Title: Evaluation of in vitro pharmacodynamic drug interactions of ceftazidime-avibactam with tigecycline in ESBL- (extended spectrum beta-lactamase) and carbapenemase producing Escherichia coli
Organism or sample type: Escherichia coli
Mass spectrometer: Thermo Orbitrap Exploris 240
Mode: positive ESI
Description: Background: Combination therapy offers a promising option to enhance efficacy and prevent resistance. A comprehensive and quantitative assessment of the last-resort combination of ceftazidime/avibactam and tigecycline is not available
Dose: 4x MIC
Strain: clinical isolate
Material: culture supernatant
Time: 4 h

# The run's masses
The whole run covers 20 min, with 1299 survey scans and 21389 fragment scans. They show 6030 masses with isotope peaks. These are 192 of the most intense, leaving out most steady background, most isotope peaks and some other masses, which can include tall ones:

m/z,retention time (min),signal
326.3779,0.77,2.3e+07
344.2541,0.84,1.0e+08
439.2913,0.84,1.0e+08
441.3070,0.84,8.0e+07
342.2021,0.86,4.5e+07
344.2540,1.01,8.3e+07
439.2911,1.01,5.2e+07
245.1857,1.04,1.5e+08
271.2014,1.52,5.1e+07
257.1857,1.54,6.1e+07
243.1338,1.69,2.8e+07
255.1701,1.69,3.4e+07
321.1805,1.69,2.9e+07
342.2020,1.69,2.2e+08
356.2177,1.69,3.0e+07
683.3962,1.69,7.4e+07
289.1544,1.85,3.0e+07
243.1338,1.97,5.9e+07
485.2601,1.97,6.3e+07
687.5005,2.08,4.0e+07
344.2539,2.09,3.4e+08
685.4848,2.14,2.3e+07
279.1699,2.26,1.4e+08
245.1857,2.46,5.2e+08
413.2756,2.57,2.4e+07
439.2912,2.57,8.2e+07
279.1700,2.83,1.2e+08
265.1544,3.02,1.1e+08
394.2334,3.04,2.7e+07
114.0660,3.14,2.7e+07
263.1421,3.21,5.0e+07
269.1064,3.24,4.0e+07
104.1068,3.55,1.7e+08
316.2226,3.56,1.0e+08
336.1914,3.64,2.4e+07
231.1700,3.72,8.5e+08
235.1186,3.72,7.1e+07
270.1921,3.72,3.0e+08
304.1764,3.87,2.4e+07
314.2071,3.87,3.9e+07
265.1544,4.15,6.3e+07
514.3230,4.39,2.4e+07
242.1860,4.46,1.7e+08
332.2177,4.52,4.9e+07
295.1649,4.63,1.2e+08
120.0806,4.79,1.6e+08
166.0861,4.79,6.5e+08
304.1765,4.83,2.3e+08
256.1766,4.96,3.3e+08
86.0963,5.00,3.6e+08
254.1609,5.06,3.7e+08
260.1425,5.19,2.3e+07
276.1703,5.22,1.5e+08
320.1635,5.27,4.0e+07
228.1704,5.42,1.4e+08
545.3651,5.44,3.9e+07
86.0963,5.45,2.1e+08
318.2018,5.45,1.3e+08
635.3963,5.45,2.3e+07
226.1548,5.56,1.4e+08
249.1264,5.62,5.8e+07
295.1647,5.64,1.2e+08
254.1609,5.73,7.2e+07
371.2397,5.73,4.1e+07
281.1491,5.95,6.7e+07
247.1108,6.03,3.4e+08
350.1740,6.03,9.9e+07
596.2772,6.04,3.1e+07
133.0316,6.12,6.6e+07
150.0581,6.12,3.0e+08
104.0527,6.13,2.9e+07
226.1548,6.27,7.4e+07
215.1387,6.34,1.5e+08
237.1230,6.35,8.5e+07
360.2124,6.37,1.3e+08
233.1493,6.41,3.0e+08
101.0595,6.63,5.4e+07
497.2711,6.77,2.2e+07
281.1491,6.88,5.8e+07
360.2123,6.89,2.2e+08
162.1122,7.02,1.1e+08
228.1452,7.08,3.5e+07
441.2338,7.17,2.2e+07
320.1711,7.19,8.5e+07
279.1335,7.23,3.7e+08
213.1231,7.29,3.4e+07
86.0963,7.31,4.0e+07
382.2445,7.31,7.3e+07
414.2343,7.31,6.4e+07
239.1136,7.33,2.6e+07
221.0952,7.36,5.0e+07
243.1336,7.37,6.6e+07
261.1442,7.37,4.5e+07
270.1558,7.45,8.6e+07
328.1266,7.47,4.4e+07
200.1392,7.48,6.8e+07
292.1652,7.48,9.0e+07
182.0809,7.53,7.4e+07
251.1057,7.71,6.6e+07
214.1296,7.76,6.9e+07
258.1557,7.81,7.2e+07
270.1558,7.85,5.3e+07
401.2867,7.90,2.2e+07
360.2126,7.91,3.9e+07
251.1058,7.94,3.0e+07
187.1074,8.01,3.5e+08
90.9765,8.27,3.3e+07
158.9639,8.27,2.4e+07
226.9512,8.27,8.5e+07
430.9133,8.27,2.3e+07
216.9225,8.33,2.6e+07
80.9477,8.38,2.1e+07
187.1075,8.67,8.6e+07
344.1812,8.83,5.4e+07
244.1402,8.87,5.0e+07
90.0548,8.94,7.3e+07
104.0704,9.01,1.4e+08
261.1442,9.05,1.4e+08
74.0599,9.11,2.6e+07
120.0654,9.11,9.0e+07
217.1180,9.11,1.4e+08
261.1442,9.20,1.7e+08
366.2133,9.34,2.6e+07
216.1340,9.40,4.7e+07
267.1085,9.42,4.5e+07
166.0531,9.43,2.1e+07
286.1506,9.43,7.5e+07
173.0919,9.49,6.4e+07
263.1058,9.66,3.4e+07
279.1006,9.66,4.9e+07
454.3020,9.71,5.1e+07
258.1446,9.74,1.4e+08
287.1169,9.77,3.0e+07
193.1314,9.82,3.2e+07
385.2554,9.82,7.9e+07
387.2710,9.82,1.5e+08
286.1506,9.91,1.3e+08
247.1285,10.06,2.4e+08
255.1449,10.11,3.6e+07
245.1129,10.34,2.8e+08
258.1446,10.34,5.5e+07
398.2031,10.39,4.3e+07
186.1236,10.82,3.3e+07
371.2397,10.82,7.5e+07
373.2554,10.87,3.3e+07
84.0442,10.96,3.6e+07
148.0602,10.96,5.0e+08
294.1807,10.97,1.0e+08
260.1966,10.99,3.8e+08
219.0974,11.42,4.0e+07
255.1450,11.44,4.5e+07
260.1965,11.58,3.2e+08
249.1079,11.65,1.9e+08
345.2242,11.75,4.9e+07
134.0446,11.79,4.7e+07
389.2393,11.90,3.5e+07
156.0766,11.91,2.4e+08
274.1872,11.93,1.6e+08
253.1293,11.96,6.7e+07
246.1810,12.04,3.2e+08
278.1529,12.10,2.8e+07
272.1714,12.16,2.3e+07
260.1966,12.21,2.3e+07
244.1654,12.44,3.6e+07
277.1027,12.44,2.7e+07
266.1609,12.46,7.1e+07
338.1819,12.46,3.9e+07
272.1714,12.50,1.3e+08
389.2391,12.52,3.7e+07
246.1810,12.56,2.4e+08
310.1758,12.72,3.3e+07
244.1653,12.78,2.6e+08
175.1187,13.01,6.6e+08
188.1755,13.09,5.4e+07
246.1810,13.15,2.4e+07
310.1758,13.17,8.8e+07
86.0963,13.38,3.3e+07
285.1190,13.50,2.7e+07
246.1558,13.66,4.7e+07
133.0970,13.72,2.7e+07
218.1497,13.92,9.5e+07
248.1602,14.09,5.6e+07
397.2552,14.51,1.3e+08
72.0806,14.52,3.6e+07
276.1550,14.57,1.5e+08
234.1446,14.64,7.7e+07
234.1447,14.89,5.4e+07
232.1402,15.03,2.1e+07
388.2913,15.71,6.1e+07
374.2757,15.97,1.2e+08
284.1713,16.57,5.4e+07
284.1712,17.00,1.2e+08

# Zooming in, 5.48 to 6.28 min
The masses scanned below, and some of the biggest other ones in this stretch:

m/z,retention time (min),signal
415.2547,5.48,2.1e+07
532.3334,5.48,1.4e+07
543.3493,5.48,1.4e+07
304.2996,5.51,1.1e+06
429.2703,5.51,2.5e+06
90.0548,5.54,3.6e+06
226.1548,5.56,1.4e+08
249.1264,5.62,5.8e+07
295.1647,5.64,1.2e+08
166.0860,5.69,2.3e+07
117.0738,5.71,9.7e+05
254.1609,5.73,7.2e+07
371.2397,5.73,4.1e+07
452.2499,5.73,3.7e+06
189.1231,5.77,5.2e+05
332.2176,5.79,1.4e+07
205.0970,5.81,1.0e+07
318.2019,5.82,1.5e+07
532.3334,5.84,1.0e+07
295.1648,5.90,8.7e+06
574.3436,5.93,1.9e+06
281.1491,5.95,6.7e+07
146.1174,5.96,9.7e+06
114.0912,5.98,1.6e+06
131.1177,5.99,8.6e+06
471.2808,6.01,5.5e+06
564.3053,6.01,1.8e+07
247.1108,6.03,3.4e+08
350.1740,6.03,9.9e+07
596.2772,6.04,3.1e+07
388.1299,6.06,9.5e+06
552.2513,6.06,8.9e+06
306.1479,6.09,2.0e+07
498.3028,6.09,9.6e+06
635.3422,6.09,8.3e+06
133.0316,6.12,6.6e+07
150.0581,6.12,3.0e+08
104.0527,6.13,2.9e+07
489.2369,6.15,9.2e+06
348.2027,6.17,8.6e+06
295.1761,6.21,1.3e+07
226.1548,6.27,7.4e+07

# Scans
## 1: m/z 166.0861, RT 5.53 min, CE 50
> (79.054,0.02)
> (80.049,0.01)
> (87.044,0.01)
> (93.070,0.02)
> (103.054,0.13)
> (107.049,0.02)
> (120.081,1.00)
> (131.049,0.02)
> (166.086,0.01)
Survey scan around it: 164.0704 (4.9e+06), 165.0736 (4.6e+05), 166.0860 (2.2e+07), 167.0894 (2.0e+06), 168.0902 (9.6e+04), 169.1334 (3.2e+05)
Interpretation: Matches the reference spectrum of Phenylalanine. Formula C9H11NO2, ion [M+H]+, structure NC(Cc1ccccc1)C(=O)O. Regioisomers cannot be ruled out by MS2.
Peak formulas, by exact mass: 166.086 C9H12NO2+ precursor | 131.049 C9H7O+ (loss of H2O + NH3) | 120.081 C8H10N+ (loss of CH2O2) | 107.049 C7H7O+ (loss of C2H5NO) | 103.054 C8H7+ (loss of CH5NO2) | 93.070 C7H9+ (loss of C2H3NO2) | 79.054 C6H7+ (loss of C3H5NO2)

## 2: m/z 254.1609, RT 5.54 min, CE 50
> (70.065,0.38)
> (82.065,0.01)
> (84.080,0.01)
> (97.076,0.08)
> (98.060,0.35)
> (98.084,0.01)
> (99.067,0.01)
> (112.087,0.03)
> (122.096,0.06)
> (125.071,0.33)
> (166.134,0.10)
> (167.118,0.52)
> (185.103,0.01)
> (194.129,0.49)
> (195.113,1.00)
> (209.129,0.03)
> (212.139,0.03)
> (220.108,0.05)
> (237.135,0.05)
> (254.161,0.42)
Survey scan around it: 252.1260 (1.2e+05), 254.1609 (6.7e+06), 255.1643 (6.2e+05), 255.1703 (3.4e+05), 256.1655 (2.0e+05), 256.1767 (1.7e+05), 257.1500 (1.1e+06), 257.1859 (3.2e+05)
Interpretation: Composition C11H20N5O2+; not identified further. Estimated probability 1.00. Likely class: Carboxylic acids and derivatives.
Peak formulas, by exact mass: 254.161 C11H20N5O2+ precursor | 237.135 C11H17N4O2+ (loss of NH3) | 195.113 C10H15N2O2+ (loss of CH5N3) | 194.129 C10H16N3O+ (loss of CH4N2O) | 167.118 C9H15N2O+ (loss of C2H5N3O) | 166.134 C9H16N3+ (loss of C2H4N2O2) | 125.071 C6H9N2O+ | 122.096 C8H12N+ | 98.060 C5H8NO+ | 97.076 C5H9N2+ | 70.065 C4H8N+

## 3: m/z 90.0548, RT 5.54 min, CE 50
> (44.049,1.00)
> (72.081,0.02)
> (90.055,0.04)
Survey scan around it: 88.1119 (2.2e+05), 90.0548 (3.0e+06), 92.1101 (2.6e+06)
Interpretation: Composition C3H8NO2+; not identified further. Estimated probability 1.00. Likely class: Carboxylic acids and derivatives. May be an in-source fragment.
Peak formulas, by exact mass: 90.055 C3H8NO2+ precursor | 44.049 C2H6N+ (loss of CH2O2)

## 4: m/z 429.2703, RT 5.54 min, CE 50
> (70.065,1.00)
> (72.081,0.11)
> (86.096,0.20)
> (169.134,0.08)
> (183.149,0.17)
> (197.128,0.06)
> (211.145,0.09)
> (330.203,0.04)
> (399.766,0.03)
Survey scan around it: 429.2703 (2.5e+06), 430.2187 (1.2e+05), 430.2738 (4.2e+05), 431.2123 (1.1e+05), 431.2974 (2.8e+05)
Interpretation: Ion C20H37N4O6+, likely [M+H]+ of C20H36N4O6; structure open. Estimated probability 0.99.
Structure candidates for C20H36N4O6 [M+H]+, most likely first: 0.08 CCC(C)C(NC(=O)C1CCCN1C(=O)C(N)C(C)C)C(=O)NC(C(=O)O)C(C)O (in silico) | 0.04 CC(C)CC(NC(=O)C1CCCN1C(=O)C(N)C(C)C)C(=O)NC(C(=O)O)C(C)O (in silico) | 0.88 other
Peak formulas, by exact mass: 211.145 C11H19N2O2+ | 197.128 C10H17N2O2+ | 183.149 C10H19N2O+ | 169.134 C9H17N2O+ | 86.096 C5H12N+ | 72.081 C4H10N+ | 70.065 C4H8N+

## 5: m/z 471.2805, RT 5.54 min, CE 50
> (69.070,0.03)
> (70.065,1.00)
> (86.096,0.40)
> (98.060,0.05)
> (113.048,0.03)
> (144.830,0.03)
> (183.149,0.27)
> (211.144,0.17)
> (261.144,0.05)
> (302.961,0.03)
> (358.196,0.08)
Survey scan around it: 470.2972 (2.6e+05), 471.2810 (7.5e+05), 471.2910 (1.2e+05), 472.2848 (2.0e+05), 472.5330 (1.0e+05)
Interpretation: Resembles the [M+H]+ spectrum of diprotin A (CCC(C)C(N)C(=O)N1CCCC1C(=O)NC(C(=O)O)C(C)CC, m/z 342.2387); the precursor differs by +C5H7NO3. That gives C22H38N4O7 ([M+H]+). The formula is firmer than the structure.
Peak formulas, by exact mass: 358.196 C16H28N3O6+ | 261.144 C11H21N2O5+ | 211.144 C11H19N2O2+ | 183.149 C10H19N2O+ | 98.060 C5H8NO+ | 86.096 C5H12N+ | 70.065 C4H8N+ | 69.070 C5H9+

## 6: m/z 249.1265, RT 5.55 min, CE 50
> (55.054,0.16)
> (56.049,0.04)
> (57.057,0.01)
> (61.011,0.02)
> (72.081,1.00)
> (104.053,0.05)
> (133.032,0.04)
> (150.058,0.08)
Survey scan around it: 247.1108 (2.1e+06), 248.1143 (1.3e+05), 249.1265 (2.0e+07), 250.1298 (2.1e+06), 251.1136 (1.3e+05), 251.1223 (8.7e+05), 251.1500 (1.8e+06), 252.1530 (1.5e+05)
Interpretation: Level 2: C10H20N2O3S | [M+H]+ | CSCCC(NC(=O)C(N)C(C)C)C(=O)O. Compound class: Organic acids and derivatives / Carboxylic acids and derivatives.
Peak formulas, by exact mass: 150.058 C5H12NO2S+ from *NC(CCSC)C(=O)O | 133.032 C5H9O2S+ from *C(CCSC)C(=O)O | 104.053 C4H10NS+ | 72.081 C4H10N+ valine immonium | 56.049 C3H6N+ | 55.054 C4H7+

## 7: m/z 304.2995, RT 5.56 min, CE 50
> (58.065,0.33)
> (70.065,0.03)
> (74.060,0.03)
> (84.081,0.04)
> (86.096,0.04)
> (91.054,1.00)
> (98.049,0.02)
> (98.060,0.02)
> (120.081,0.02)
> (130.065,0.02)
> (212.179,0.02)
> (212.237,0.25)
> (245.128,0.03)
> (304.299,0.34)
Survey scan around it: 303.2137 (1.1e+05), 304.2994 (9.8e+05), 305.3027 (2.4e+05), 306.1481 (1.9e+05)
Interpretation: Composition C21H38N+; not identified further. Estimated probability 1.00. Likely class: Benzene and substituted derivatives.
Peak formulas, by exact mass: 304.299 C21H38N+ precursor | 212.237 C14H30N+ (loss of C7H8) | 91.054 C7H7+ | 58.065 C3H8N+

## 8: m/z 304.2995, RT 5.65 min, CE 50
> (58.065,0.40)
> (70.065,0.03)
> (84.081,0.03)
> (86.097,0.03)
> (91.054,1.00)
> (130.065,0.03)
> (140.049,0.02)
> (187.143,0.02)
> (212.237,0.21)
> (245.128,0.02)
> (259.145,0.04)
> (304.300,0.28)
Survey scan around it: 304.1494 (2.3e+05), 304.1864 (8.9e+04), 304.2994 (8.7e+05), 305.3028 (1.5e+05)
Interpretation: Composition C21H38N+; not identified further. Estimated probability 1.00.
Peak formulas, by exact mass: 304.300 C21H38N+ precursor | 212.237 C14H30N+ (loss of C7H8) | 91.054 C7H7+ | 58.065 C3H8N+

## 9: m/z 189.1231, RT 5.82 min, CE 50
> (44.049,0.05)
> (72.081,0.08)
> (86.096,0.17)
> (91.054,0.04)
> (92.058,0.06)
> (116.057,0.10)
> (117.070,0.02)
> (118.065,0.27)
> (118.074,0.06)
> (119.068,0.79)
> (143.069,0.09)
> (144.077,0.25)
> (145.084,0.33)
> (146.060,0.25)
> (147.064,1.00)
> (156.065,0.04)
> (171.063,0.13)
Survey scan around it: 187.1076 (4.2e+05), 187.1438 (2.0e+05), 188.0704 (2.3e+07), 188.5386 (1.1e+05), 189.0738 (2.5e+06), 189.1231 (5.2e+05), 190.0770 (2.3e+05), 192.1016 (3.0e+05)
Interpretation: Composition C8H17N2O3+; not identified further. Much of the strong signal is not assigned to this ion. The spectrum may be mixed.

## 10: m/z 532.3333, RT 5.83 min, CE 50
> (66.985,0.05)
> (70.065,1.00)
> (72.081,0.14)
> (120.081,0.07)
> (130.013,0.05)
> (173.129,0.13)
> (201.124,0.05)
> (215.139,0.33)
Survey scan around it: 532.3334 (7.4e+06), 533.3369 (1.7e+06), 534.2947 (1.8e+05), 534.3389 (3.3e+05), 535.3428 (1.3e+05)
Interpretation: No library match. Candidate ion formulas, none certain: C24H46N5O8+, score 0.27. Low-mass fragments fit 173.129 C8H17N2O2+, 120.081 C8H10N+, 72.081 C4H10N+, 70.065 C4H8N+. Often a marker: 70.065 (proline immonium); isomers are possible.

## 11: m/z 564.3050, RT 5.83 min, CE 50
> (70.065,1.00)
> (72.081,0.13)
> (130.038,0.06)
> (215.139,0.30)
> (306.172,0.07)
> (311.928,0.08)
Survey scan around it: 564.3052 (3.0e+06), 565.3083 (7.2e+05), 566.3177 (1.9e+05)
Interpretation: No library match. No confident formula. Low-mass fragments fit 72.081 C4H10N+, 70.065 C4H8N+. Often a marker: 70.065 (proline immonium); isomers are possible.

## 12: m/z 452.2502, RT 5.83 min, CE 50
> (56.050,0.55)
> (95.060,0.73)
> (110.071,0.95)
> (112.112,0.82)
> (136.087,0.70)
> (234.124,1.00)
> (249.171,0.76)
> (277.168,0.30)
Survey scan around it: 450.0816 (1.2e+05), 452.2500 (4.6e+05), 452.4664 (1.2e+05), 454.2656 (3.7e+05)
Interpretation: Tentative composition C21H34N5O6+. A better scan would help confirm this. Estimated probability 0.77.
Peak formulas, by exact mass: 277.168 C16H23NO3+• | 249.171 C13H21N4O+ | 234.124 C12H16N3O2+ | 136.087 C7H10N3+ | 112.112 C7H14N+ | 110.071 C5H8N3+ | 95.060 C5H7N2+ | 56.050 C3H6N+

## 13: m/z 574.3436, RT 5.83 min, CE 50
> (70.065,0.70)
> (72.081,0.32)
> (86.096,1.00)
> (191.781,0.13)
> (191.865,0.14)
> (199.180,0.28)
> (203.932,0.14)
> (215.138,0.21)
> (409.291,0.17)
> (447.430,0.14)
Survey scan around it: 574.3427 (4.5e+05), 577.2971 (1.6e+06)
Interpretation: Tentative composition C26H48N5O9+. Estimated probability 0.57.
Peak formulas, by exact mass: 409.291 C19H41N2O7+ | 215.138 C10H19N2O3+ | 199.180 C11H23N2O+ | 86.096 C5H12N+ | 72.081 C4H10N+ | 70.065 C4H8N+

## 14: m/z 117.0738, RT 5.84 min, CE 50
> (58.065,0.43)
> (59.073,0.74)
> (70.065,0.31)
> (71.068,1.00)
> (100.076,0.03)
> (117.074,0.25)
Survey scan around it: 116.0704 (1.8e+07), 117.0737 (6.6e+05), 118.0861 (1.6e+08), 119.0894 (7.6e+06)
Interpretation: Composition C5H10NO2+; not identified further. Estimated probability 0.98. Likely class: Carboxylic acids and derivatives. What was isolated is the M+1 isotope of that ion.

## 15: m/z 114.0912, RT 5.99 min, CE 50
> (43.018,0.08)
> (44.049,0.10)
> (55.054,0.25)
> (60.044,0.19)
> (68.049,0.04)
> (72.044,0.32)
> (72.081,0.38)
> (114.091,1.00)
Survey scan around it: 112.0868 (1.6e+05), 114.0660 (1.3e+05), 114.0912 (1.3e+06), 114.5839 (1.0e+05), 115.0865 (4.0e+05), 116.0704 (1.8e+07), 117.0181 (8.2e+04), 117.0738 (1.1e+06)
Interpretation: Composition C6H12NO+; not identified further. Estimated probability 0.99.
Peak formulas, by exact mass: 114.091 C6H12NO+ precursor | 72.081 C4H10N+ (loss of C2H2O) | 72.044 C3H6NO+ (loss of C3H6) | 68.049 C4H6N+ (loss of C2H6O) | 60.044 C2H6NO+ (loss of C4H6) | 55.054 C4H7+ (loss of C2H5NO) | 44.049 C2H6N+ (loss of C4H6O) | 43.018 C2H3O+ (loss of C4H9N)

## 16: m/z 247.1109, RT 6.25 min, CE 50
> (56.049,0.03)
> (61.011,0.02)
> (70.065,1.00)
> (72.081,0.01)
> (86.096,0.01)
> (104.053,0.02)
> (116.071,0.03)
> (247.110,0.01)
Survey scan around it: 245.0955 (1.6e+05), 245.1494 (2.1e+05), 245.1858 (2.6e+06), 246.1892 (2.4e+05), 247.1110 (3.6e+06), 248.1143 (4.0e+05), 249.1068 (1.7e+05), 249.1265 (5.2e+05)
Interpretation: Likely Methionylproline, CSCCC(N)C(=O)N1CCCC1C(=O)O or a close isomer (C10H18N2O3S, [M+H]+). Estimated probability 0.73. Likely class: Carboxylic acids and derivatives.
Peak formulas, by exact mass: 247.110 C10H19N2O3S+ precursor | 70.065 C4H8N+

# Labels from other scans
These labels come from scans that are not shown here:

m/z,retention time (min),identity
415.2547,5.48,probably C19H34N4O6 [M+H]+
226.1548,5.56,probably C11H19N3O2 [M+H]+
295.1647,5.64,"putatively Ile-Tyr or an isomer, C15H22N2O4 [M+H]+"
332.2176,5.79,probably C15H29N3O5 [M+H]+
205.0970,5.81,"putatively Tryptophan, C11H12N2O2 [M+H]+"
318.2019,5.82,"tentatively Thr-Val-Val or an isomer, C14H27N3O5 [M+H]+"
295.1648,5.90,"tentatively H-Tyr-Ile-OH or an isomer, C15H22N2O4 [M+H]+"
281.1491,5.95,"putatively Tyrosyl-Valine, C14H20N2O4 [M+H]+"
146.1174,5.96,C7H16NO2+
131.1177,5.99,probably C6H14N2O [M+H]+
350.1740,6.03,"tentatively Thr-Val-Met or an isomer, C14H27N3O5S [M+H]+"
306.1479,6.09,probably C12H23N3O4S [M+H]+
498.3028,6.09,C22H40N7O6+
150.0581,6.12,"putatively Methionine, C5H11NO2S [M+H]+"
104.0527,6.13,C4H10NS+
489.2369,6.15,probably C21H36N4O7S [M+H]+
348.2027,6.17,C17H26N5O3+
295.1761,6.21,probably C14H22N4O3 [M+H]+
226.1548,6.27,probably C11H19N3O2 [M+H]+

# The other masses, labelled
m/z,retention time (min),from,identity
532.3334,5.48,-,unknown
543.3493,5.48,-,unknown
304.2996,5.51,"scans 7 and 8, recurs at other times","C21H38N+ (perhaps background, or a peak's tail)"
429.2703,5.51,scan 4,probably C20H36N4O6 [M+H]+
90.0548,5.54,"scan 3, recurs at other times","C3H8NO2+ (perhaps background, or a peak's tail)"
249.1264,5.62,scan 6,"putatively CSCCC(NC(=O)C(N)C(C)C)C(=O)O, C10H20N2O3S [M+H]+"
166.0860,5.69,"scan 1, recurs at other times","putatively Phenylalanine, C9H11NO2 [M+H]+ (perhaps background, or a peak's tail)"
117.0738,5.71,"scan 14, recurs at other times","perhaps an isotope peak of C5H10NO2+ (perhaps background, or a peak's tail)"
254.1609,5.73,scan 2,C11H20N5O2+
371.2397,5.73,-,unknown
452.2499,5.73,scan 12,tentatively C21H34N5O6+
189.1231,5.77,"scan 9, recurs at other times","probably C8H17N2O3+ (the spectrum may be mixed) (perhaps background, or a peak's tail)"
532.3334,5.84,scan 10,unknown
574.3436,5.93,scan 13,tentatively C26H48N5O9+
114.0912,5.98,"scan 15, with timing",probably [M+H-NH3]+ of the molecule that gives 131.1177 (C6H14N2O)
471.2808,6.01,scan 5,probably C22H38N4O7 [M+H]+
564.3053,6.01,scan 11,unknown
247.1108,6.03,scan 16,"likely Methionylproline or an isomer, C10H18N2O3S [M+H]+"
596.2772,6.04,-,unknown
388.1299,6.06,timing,probably [M+K]+ of the molecule that gives 350.1740 (tentatively Thr-Val-Met or an isomer)
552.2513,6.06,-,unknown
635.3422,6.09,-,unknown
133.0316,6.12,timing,probably [M+H-NH3]+ of the molecule that gives 150.0581 (putatively Methionine)

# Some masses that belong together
- At 5.99 min, 2 masses probably come from one molecule, C6H14N2O: 131.1177 [M+H]+ and 114.0912 [M+H-NH3]+.
- At 6.03 min, 2 masses probably come from one molecule, tentatively Thr-Val-Met or an isomer (C14H27N3O5S): 350.1740 [M+H]+ and 388.1299 [M+K]+.
- At 6.12 min, 2 masses probably come from one molecule, putatively Methionine (C5H11NO2S): 150.0581 [M+H]+ and 133.0316 [M+H-NH3]+.